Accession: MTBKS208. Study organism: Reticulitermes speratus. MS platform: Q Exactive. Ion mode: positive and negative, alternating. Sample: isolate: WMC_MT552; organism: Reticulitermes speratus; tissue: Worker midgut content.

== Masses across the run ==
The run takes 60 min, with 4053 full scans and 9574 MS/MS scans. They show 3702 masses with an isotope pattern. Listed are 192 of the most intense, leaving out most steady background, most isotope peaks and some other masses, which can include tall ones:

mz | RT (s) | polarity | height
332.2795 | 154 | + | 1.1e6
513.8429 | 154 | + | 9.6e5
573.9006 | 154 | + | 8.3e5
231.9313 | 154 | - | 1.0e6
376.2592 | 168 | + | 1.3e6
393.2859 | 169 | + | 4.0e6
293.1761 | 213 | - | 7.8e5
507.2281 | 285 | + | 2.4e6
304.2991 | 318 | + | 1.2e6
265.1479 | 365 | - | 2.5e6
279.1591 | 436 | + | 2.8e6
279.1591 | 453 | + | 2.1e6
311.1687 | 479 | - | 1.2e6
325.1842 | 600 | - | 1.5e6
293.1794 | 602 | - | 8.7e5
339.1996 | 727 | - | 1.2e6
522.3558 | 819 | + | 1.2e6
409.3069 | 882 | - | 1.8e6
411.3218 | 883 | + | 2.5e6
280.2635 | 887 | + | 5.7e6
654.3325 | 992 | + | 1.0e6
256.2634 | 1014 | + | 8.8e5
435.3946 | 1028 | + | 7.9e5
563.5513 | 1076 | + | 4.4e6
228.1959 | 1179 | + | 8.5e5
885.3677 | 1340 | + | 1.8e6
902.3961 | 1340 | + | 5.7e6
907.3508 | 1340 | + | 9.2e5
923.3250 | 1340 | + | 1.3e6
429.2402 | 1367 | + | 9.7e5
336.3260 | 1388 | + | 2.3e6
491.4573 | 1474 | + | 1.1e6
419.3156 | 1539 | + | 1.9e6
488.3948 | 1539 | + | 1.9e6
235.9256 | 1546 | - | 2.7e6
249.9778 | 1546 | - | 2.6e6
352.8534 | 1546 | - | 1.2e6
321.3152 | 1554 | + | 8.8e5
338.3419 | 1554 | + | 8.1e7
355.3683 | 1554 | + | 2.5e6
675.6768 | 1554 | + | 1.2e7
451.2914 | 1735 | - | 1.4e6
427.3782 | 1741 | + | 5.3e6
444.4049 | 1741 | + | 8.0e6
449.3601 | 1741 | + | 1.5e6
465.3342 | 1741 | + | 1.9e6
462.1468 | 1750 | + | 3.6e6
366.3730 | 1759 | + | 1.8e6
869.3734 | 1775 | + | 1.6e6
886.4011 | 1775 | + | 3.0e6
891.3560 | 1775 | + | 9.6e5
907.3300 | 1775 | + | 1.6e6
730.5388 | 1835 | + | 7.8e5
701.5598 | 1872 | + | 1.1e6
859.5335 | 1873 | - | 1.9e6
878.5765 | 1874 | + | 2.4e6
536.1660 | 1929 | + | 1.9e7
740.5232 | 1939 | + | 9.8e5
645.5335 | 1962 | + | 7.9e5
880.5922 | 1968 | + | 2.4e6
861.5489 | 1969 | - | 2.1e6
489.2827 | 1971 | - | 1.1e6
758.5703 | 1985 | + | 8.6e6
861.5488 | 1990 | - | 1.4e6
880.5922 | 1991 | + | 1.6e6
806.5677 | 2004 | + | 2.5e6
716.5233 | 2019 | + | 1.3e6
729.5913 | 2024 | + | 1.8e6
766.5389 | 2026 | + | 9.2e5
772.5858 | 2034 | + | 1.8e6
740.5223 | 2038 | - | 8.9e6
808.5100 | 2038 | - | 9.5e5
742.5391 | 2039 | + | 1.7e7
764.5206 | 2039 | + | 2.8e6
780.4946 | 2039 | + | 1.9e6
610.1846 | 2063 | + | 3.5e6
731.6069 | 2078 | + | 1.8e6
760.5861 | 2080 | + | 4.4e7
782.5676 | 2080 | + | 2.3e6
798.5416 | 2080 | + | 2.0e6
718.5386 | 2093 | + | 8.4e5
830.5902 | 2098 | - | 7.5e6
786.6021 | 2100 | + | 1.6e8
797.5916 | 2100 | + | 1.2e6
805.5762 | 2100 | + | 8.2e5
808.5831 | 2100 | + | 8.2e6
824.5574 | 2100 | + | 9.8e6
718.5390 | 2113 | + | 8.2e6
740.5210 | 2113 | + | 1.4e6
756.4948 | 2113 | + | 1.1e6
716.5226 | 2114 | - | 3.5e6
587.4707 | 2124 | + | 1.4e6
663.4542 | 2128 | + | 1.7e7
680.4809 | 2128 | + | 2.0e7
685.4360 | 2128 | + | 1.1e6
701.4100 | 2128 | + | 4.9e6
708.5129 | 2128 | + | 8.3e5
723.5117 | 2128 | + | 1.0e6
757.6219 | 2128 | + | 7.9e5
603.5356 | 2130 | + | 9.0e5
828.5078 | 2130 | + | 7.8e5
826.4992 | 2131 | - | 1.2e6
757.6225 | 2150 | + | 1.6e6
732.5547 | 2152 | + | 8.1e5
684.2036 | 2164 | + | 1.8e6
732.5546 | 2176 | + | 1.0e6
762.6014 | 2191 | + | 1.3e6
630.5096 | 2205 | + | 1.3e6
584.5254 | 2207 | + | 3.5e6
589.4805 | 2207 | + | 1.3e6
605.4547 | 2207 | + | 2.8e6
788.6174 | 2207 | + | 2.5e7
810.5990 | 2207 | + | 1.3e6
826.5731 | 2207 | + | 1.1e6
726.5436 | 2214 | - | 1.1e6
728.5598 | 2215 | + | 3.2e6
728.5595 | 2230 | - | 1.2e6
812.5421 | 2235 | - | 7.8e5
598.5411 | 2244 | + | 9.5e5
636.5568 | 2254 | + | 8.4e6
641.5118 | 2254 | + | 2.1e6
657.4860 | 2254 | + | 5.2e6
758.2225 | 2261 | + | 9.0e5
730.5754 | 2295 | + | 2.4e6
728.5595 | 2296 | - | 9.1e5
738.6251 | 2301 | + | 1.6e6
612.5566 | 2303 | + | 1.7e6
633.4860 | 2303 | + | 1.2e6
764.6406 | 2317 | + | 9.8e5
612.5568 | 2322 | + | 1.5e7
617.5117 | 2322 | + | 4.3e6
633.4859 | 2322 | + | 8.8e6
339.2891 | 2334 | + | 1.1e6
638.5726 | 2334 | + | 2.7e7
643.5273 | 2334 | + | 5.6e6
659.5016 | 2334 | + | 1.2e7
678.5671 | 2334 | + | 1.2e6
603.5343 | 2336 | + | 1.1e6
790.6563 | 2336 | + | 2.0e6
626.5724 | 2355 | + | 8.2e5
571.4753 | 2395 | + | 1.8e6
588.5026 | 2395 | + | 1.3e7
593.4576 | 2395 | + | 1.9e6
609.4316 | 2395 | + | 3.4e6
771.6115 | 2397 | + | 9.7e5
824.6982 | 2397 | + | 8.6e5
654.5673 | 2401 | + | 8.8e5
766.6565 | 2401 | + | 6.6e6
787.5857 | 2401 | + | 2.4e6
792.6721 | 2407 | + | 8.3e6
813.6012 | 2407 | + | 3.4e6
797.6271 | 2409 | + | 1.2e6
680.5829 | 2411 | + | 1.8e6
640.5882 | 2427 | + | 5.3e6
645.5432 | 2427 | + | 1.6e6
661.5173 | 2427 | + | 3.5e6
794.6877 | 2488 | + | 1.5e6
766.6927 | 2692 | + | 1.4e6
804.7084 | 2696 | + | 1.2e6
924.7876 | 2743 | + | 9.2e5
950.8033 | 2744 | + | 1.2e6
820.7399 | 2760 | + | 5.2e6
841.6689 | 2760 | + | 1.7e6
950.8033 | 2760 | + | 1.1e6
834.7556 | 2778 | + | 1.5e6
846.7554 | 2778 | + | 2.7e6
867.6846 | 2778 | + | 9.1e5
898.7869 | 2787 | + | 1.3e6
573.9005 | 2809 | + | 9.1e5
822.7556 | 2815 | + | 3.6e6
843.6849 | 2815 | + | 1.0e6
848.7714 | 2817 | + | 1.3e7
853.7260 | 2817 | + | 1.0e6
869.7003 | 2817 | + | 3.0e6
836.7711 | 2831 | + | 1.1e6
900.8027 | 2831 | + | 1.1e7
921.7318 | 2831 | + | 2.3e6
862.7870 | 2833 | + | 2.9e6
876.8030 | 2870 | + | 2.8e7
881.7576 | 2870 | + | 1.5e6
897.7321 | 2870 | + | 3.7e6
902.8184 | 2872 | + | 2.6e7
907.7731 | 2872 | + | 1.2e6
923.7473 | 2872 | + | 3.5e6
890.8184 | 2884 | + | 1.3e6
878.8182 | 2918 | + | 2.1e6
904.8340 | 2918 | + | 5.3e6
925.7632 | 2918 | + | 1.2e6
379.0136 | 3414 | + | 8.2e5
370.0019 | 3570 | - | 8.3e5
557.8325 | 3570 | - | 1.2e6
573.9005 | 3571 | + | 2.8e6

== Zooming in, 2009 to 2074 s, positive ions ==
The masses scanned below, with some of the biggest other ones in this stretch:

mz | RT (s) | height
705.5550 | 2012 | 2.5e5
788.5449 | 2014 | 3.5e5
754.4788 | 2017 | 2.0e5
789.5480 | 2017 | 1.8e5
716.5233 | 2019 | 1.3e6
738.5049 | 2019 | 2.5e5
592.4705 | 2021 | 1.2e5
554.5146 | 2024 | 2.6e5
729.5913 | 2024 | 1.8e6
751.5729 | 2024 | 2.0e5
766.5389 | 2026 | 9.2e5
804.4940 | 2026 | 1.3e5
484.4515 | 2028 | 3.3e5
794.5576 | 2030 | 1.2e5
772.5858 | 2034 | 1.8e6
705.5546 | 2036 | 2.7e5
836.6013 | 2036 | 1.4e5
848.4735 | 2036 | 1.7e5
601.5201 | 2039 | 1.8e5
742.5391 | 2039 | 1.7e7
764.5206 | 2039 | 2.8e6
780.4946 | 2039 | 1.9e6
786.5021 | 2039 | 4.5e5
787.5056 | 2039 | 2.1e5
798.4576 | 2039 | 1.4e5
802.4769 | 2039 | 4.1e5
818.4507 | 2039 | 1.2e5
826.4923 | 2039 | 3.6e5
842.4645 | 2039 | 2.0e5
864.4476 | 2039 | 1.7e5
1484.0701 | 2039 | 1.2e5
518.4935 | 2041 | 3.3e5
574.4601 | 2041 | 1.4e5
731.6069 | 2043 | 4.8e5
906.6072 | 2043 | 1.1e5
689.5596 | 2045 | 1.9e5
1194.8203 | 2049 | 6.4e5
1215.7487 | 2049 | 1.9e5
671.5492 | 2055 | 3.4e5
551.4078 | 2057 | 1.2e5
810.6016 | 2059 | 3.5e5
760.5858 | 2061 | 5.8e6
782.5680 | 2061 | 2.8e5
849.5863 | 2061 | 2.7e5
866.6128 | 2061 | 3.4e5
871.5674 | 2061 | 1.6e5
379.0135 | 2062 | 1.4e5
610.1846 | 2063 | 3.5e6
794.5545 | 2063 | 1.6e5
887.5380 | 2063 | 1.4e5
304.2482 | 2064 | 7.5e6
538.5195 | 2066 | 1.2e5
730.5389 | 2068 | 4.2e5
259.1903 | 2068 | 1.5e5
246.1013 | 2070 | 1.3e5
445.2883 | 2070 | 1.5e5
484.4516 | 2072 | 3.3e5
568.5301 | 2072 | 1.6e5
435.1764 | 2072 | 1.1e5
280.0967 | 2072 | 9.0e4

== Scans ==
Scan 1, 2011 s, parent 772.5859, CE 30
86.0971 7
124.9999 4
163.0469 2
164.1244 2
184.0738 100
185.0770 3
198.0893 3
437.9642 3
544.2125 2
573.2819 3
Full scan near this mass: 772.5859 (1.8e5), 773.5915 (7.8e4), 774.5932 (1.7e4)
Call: The ion is C43H83NO8P+. (p = 1.00) Likely class: Glycerophospholipids.

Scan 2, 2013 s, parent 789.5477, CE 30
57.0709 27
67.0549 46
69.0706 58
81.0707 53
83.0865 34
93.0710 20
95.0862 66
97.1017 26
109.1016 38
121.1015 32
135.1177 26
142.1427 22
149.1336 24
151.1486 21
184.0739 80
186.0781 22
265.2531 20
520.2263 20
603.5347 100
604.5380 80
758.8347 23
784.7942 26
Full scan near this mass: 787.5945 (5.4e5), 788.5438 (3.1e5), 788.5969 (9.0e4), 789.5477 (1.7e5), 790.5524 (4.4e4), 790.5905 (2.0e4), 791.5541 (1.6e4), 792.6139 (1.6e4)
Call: Tentatively the lipid PS 36:2 (C42H78NO10P, [M+H]+). The selected precursor is its M+1 isotope peak. (p = 0.52)

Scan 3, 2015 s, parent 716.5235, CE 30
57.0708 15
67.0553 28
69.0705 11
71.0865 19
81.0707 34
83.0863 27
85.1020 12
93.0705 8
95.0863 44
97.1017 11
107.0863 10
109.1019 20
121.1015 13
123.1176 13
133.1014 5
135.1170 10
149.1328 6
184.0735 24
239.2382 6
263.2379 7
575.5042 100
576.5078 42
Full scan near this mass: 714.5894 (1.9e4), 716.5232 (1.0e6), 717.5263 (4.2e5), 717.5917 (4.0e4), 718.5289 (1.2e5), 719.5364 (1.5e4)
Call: Assigned ions: 575.5042 C37H67O4+, 95.0863 C7H11+, 81.0707 C6H9+. The ion is C39H75NO8P+. (p = 0.96) Likely class: Glycerophospholipids.

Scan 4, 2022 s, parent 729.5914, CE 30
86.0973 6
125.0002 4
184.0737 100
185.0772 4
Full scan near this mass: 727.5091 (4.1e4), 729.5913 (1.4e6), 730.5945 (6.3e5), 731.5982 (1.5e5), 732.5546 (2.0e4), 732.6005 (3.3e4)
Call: Lipid: SM 36:2;O2 (C41H81N2O6P, [M+H]+). Only the total of carbons and double bonds is known.

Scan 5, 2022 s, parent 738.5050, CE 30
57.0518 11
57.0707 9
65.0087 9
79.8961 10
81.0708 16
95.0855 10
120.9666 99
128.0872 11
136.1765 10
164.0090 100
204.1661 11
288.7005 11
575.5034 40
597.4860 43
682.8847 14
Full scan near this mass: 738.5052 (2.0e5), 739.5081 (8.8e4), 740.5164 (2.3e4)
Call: Elutes with scan 3, and the two masses fit one molecule, C39H74NO8P, as [M+H]+ there and [M+Na]+ here. Tentatively the lipid PE 34:2 (C39H74NO8P, [M+Na]+). This ion alone may not settle the call. (p = 0.93)

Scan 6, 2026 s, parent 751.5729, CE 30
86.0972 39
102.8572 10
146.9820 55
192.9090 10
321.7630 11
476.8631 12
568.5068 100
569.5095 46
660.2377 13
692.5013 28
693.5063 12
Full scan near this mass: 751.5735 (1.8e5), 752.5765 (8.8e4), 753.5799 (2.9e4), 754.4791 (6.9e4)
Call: Appears at about the same time as scan 4, and together they fit one molecule, C41H81N2O6P, as [M+H]+ there and [M+Na]+ here. That would make the ion C41H81N2NaO6P+.

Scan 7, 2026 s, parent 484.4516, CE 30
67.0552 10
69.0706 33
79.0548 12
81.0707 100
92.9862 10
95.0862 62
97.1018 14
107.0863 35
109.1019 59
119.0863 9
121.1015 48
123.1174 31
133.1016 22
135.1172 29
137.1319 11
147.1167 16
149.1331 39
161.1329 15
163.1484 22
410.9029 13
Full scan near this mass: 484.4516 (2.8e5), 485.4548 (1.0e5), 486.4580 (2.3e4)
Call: The ion is C33H58NO+. (p = 0.92) Likely class: Prenol lipids.

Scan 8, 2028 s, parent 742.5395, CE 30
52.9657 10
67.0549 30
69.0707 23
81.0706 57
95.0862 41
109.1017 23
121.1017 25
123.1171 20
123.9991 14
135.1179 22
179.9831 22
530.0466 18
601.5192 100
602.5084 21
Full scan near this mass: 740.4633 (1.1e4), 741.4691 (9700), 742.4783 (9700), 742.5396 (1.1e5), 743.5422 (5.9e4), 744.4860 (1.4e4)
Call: Lipid: PE 36:3 (C41H76NO8P, [M+H]+). Only the total of carbons and double bonds is known.

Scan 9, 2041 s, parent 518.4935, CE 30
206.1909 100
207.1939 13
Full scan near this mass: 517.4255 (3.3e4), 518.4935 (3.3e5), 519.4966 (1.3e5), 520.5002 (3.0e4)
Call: Ion C34H64NO2+, likely [M+H-H2O]+ of C34H65NO3; structure open. (p = 0.91) Likely class: Fatty Acyls.

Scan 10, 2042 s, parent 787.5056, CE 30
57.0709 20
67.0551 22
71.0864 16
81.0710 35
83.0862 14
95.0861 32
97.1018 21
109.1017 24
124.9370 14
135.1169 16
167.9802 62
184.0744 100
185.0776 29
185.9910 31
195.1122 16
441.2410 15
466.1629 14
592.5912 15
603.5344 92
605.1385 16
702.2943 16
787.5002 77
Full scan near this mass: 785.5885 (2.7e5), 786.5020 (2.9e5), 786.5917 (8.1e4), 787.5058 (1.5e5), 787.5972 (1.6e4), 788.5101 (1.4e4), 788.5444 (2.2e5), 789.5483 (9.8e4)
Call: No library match. No formula scored well.

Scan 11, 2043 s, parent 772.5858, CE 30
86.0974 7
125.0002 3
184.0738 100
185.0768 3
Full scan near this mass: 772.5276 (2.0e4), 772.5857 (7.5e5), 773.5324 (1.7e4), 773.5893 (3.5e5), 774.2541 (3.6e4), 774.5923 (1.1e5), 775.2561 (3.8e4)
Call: Peaks explained: 184.0738 C5H15NO4P+, 86.0974 C5H12N+. The ion is C43H83NO8P+. (p = 1.00) Likely class: Glycerophospholipids.

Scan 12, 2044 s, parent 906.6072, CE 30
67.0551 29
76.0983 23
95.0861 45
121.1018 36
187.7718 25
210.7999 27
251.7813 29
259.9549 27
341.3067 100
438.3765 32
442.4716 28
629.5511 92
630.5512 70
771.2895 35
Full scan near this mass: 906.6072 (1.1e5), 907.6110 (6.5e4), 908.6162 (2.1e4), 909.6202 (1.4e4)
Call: The ion is C47H89NO13P+. (p = 0.97) Likely class: Glycerophospholipids. A better scan would help confirm this.

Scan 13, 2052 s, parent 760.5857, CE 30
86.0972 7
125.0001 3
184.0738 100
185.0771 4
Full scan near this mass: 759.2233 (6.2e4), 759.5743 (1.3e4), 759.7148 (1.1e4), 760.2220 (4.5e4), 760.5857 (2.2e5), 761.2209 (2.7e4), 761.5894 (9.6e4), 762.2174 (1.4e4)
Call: PC 34:1, C42H82NO8P, [M+H]+; phosphatidylcholine by its class-specific fragments. Only the total of carbons and double bonds is known.

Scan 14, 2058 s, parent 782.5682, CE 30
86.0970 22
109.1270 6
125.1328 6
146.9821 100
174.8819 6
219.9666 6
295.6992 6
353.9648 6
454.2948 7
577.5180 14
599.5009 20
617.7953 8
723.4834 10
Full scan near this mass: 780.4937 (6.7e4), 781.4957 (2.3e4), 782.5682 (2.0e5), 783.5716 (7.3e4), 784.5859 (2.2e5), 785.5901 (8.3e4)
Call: Comes out with scan 13, and together they fit one molecule, C42H82NO8P, as [M+H]+ there and [M+Na]+ here. Peaks explained: 146.9821 C2H5NaO4P+, 86.0970 C5H12N+. Likely the lipid PC 34:1 (C42H82NO8P, [M+Na]+). (p = 0.72)

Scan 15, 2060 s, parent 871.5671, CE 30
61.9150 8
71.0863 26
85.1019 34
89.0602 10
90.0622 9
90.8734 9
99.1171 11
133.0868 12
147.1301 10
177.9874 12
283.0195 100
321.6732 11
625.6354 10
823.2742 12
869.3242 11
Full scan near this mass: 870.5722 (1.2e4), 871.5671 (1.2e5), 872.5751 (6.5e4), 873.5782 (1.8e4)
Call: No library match. No formula scored well.

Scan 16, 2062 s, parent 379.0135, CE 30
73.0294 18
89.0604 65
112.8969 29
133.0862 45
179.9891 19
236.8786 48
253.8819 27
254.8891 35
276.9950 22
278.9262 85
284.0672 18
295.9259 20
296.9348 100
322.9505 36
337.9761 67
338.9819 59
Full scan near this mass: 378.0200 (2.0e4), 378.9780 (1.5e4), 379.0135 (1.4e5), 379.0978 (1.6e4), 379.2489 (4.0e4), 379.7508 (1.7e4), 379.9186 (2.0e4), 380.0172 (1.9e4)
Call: Likely inorganic or metal-containing ion. (p = 0.80)

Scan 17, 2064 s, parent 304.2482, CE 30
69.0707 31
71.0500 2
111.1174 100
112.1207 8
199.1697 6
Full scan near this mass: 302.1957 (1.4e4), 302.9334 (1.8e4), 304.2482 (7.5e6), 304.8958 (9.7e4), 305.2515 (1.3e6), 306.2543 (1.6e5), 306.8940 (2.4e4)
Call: [M+NH4]+ of C16H30O4, probably 2,2,4-Trimethyl-1,3-pentadienol diisobutyrate, CC(C)C(=O)OCC(C)(C)C(OC(=O)C(C)C)C(C)C. (p = 0.87). Likely class: Carboxylic acids and derivatives.
Structure candidates for C16H30O4 [M+NH4]+, most likely first:
- 2,2,4-Trimethyl-1,3-pentadienol diisobutyrate, CC(C)C(=O)OCC(C)(C)C(OC(=O)C(C)C)C(C)C, p=0.87
- (3-butanoyloxy-2,2,4-trimethylpentyl) butanoate, CCCC(=O)OCC(C)(C)C(OC(=O)CCC)C(C)C, p=0.04
- other, p=0.09

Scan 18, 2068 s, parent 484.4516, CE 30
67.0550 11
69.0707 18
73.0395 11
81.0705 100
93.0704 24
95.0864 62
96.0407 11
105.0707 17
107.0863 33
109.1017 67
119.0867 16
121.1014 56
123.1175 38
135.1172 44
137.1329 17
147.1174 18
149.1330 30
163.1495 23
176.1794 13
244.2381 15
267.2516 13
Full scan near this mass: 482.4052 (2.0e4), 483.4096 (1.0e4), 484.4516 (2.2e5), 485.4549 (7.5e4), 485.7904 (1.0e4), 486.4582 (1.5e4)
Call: The ion is C33H58NO+. (p = 0.92) Likely class: Prenol lipids.

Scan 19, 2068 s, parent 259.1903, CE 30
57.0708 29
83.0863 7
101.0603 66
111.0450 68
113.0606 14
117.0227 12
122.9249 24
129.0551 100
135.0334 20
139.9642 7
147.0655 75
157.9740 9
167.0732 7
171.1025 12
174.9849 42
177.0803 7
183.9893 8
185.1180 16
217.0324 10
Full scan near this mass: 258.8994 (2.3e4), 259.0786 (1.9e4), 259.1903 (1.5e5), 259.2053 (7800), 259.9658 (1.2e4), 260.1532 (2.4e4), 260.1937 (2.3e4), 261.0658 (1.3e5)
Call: Tentatively dibutyladipate, CCCCOC(=O)CCCCC(=O)OCCCC (C14H26O4, [M+H]+). (p = 0.55). Likely class: Fatty Acyls.
Structure candidates for C14H26O4 [M+H]+, most likely first:
- dibutyladipate, CCCCOC(=O)CCCCC(=O)OCCCC, p=0.55
- Diisobutyl adipate, CC(C)COC(=O)CCCCC(=O)OCC(C)C, p=0.19
- other, p=0.26

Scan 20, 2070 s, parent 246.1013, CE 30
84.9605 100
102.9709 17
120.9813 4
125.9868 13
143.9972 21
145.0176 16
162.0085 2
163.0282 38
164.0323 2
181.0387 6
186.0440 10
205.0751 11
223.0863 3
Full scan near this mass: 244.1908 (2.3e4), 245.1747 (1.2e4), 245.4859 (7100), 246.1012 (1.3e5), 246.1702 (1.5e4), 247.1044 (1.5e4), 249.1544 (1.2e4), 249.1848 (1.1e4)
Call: Likely calcium adduct ion: CaC9H20NO4+. (p = 0.85)

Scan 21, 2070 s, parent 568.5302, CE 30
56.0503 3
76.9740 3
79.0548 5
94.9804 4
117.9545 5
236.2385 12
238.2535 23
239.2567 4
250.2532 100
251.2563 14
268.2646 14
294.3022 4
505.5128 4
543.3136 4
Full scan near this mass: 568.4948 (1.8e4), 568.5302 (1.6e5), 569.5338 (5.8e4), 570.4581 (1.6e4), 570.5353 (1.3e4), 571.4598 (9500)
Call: Ion C35H70NO4+, likely [M+H]+ of C35H69NO4; structure open. (p = 0.96) Likely class: Sphingolipids.

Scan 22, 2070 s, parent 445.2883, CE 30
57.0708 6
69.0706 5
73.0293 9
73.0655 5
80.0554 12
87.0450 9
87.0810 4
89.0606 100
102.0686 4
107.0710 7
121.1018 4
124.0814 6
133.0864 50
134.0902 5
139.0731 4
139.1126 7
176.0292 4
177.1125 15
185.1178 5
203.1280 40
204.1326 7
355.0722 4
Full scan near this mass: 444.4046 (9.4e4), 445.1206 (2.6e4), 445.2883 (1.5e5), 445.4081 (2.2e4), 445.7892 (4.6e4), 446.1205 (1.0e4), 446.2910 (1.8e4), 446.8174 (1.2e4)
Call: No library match. No formula scored well.

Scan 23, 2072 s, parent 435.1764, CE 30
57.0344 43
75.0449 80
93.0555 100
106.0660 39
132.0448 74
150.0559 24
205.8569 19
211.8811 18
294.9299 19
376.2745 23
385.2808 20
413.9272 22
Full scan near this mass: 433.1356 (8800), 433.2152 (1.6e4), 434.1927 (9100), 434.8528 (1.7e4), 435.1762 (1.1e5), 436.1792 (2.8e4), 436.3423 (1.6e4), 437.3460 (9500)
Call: Peaks explained: 132.0448 C8H6NO+, 93.0555 C3H9O3+, 75.0449 C3H7O2+, 57.0344 C3H5O+. Ion formula probably C21H27N2O8+. (p = 0.63).
Structure candidates for C21H26N2O8 [M+H]+, most likely first:
- O=C(Nc1ccc(Cc2ccc(NC(=O)OCC(O)CO)cc2)cc1)OCC(O)CO (in silico), p=0.18
- other, p=0.82

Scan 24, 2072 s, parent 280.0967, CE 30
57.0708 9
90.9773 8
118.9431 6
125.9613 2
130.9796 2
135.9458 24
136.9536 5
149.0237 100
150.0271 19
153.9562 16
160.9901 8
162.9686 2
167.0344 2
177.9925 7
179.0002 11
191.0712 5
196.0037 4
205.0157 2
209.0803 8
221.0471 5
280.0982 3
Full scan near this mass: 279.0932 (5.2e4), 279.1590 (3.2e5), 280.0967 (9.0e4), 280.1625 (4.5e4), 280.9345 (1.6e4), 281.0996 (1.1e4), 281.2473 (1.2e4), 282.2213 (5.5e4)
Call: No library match. Candidate ion formulas, none certain: C17H14NO3+, score 0.28.

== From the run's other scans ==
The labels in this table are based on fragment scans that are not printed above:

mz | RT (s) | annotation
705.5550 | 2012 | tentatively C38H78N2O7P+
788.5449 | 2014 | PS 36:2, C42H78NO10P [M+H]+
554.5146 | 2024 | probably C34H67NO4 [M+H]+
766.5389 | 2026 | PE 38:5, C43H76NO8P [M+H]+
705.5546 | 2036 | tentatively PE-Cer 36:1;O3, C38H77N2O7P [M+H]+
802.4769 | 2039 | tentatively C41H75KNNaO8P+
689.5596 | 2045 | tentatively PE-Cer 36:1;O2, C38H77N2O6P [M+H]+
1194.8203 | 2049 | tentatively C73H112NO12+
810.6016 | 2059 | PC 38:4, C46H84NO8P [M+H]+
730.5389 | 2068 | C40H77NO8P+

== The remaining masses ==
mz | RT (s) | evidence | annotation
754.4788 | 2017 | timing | probably [M+K]+ of the molecule that gives 738.5049 (tentatively PE 34:2)
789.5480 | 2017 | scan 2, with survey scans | probably an isotope peak of 788.5449
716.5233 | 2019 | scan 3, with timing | probably [M+H]+ of the molecule that gives 738.5049 (tentatively PE 34:2)
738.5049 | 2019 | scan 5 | tentatively PE 34:2, C39H74NO8P [M+Na]+
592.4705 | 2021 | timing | probably [M+K]+ of the molecule that gives 554.5146 (C34H67NO4)
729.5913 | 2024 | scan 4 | SM 36:2;O2, C41H81N2O6P [M+H]+
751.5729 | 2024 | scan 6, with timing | probably [M+Na]+ of the molecule that gives 729.5913 (SM 36:2;O2)
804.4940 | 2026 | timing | probably [M+K]+ of the molecule that gives 766.5389 (PE 38:5)
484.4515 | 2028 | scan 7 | C33H58NO+
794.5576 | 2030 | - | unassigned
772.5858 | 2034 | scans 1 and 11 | C43H83NO8P+
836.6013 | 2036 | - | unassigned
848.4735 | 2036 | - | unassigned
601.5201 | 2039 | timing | probably an in-source fragment of the molecule that gives 742.5391 (PE 36:3)
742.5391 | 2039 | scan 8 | PE 36:3, C41H76NO8P [M+H]+
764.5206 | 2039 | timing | probably [M+Na]+ of the molecule that gives 742.5391 (PE 36:3)
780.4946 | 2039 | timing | probably [M+K]+ of the molecule that gives 742.5391 (PE 36:3)
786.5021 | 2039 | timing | probably [M+2Na-H]+ of the molecule that gives 742.5391 (PE 36:3)
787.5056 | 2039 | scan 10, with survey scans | probably an isotope peak of 786.5021
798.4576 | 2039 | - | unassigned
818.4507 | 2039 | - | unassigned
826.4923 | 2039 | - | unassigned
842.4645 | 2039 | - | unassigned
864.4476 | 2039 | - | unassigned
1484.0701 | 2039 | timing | probably [2M+H]+ of the molecule that gives 742.5391 (PE 36:3)
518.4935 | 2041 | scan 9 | probably C34H65NO3 [M+H-H2O]+
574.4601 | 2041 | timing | probably [M+K]+ of the molecule that gives 518.4935 (C34H65NO3)
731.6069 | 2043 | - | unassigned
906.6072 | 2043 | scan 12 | probably C47H89NO13P+
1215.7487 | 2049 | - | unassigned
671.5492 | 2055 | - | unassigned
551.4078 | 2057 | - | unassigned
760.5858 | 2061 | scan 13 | PC 34:1, C42H82NO8P [M+H]+
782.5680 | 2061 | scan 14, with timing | probably [M+Na]+ of the molecule that gives 760.5858 (PC 34:1)
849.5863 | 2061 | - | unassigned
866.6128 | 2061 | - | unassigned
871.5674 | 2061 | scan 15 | unassigned
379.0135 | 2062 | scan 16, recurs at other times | probably an inorganic or metal-containing ion (perhaps background, or a peak's tail)
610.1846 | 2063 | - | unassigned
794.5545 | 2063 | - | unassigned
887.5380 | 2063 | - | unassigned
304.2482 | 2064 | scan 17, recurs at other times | likely 2,2,4-Trimethyl-1,3-pentadienol diisobutyrate, C16H30O4 [M+NH4]+, usually a lab contaminant (perhaps background, or a peak's tail)
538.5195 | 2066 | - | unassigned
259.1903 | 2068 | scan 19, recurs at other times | tentatively dibutyladipate, C14H26O4 [M+H]+, usually a lab contaminant (perhaps background, or a peak's tail)
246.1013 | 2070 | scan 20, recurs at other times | probably a calcium adduct ion (perhaps background, or a peak's tail)
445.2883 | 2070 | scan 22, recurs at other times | unassigned (perhaps background, or a peak's tail)
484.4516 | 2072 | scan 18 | C33H58NO+
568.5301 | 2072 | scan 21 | probably C35H69NO4 [M+H]+
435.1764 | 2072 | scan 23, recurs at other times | tentatively C21H27N2O8+ (perhaps background, or a peak's tail)
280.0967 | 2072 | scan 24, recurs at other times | unassigned (perhaps background, or a peak's tail)

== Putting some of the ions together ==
- At 2019 s, 3 masses probably come from one molecule, tentatively PE 34:2 (C39H74NO8P): 738.5049 [M+Na]+, 716.5233 [M+H]+ and 754.4788 [M+K]+.
- At 2024 s, 2 masses probably come from one molecule, SM 36:2;O2 (C41H81N2O6P): 729.5913 [M+H]+ and 751.5729 [M+Na]+.
- At 2024 s, 2 masses probably come from one molecule, C34H67NO4: 554.5146 [M+H]+ and 592.4705 [M+K]+.
- At 2026 s, 2 masses probably come from one molecule, PE 38:5 (C43H76NO8P): 766.5389 [M+H]+ and 804.4940 [M+K]+.
- At 2039 s, 6 masses probably come from one molecule, PE 36:3 (C41H76NO8P): 742.5391 [M+H]+, 764.5206 [M+Na]+, 780.4946 [M+K]+, 786.5021 [M+2Na-H]+, 1484.0701 [2M+H]+ and 601.5201 fragment.
- At 2041 s, 2 masses probably come from one molecule, C34H65NO3: 518.4935 [M+H-H2O]+ and 574.4601 [M+K]+.
- At 2061 s, 2 masses probably come from one molecule, PC 34:1 (C42H82NO8P): 760.5858 [M+H]+ and 782.5680 [M+Na]+.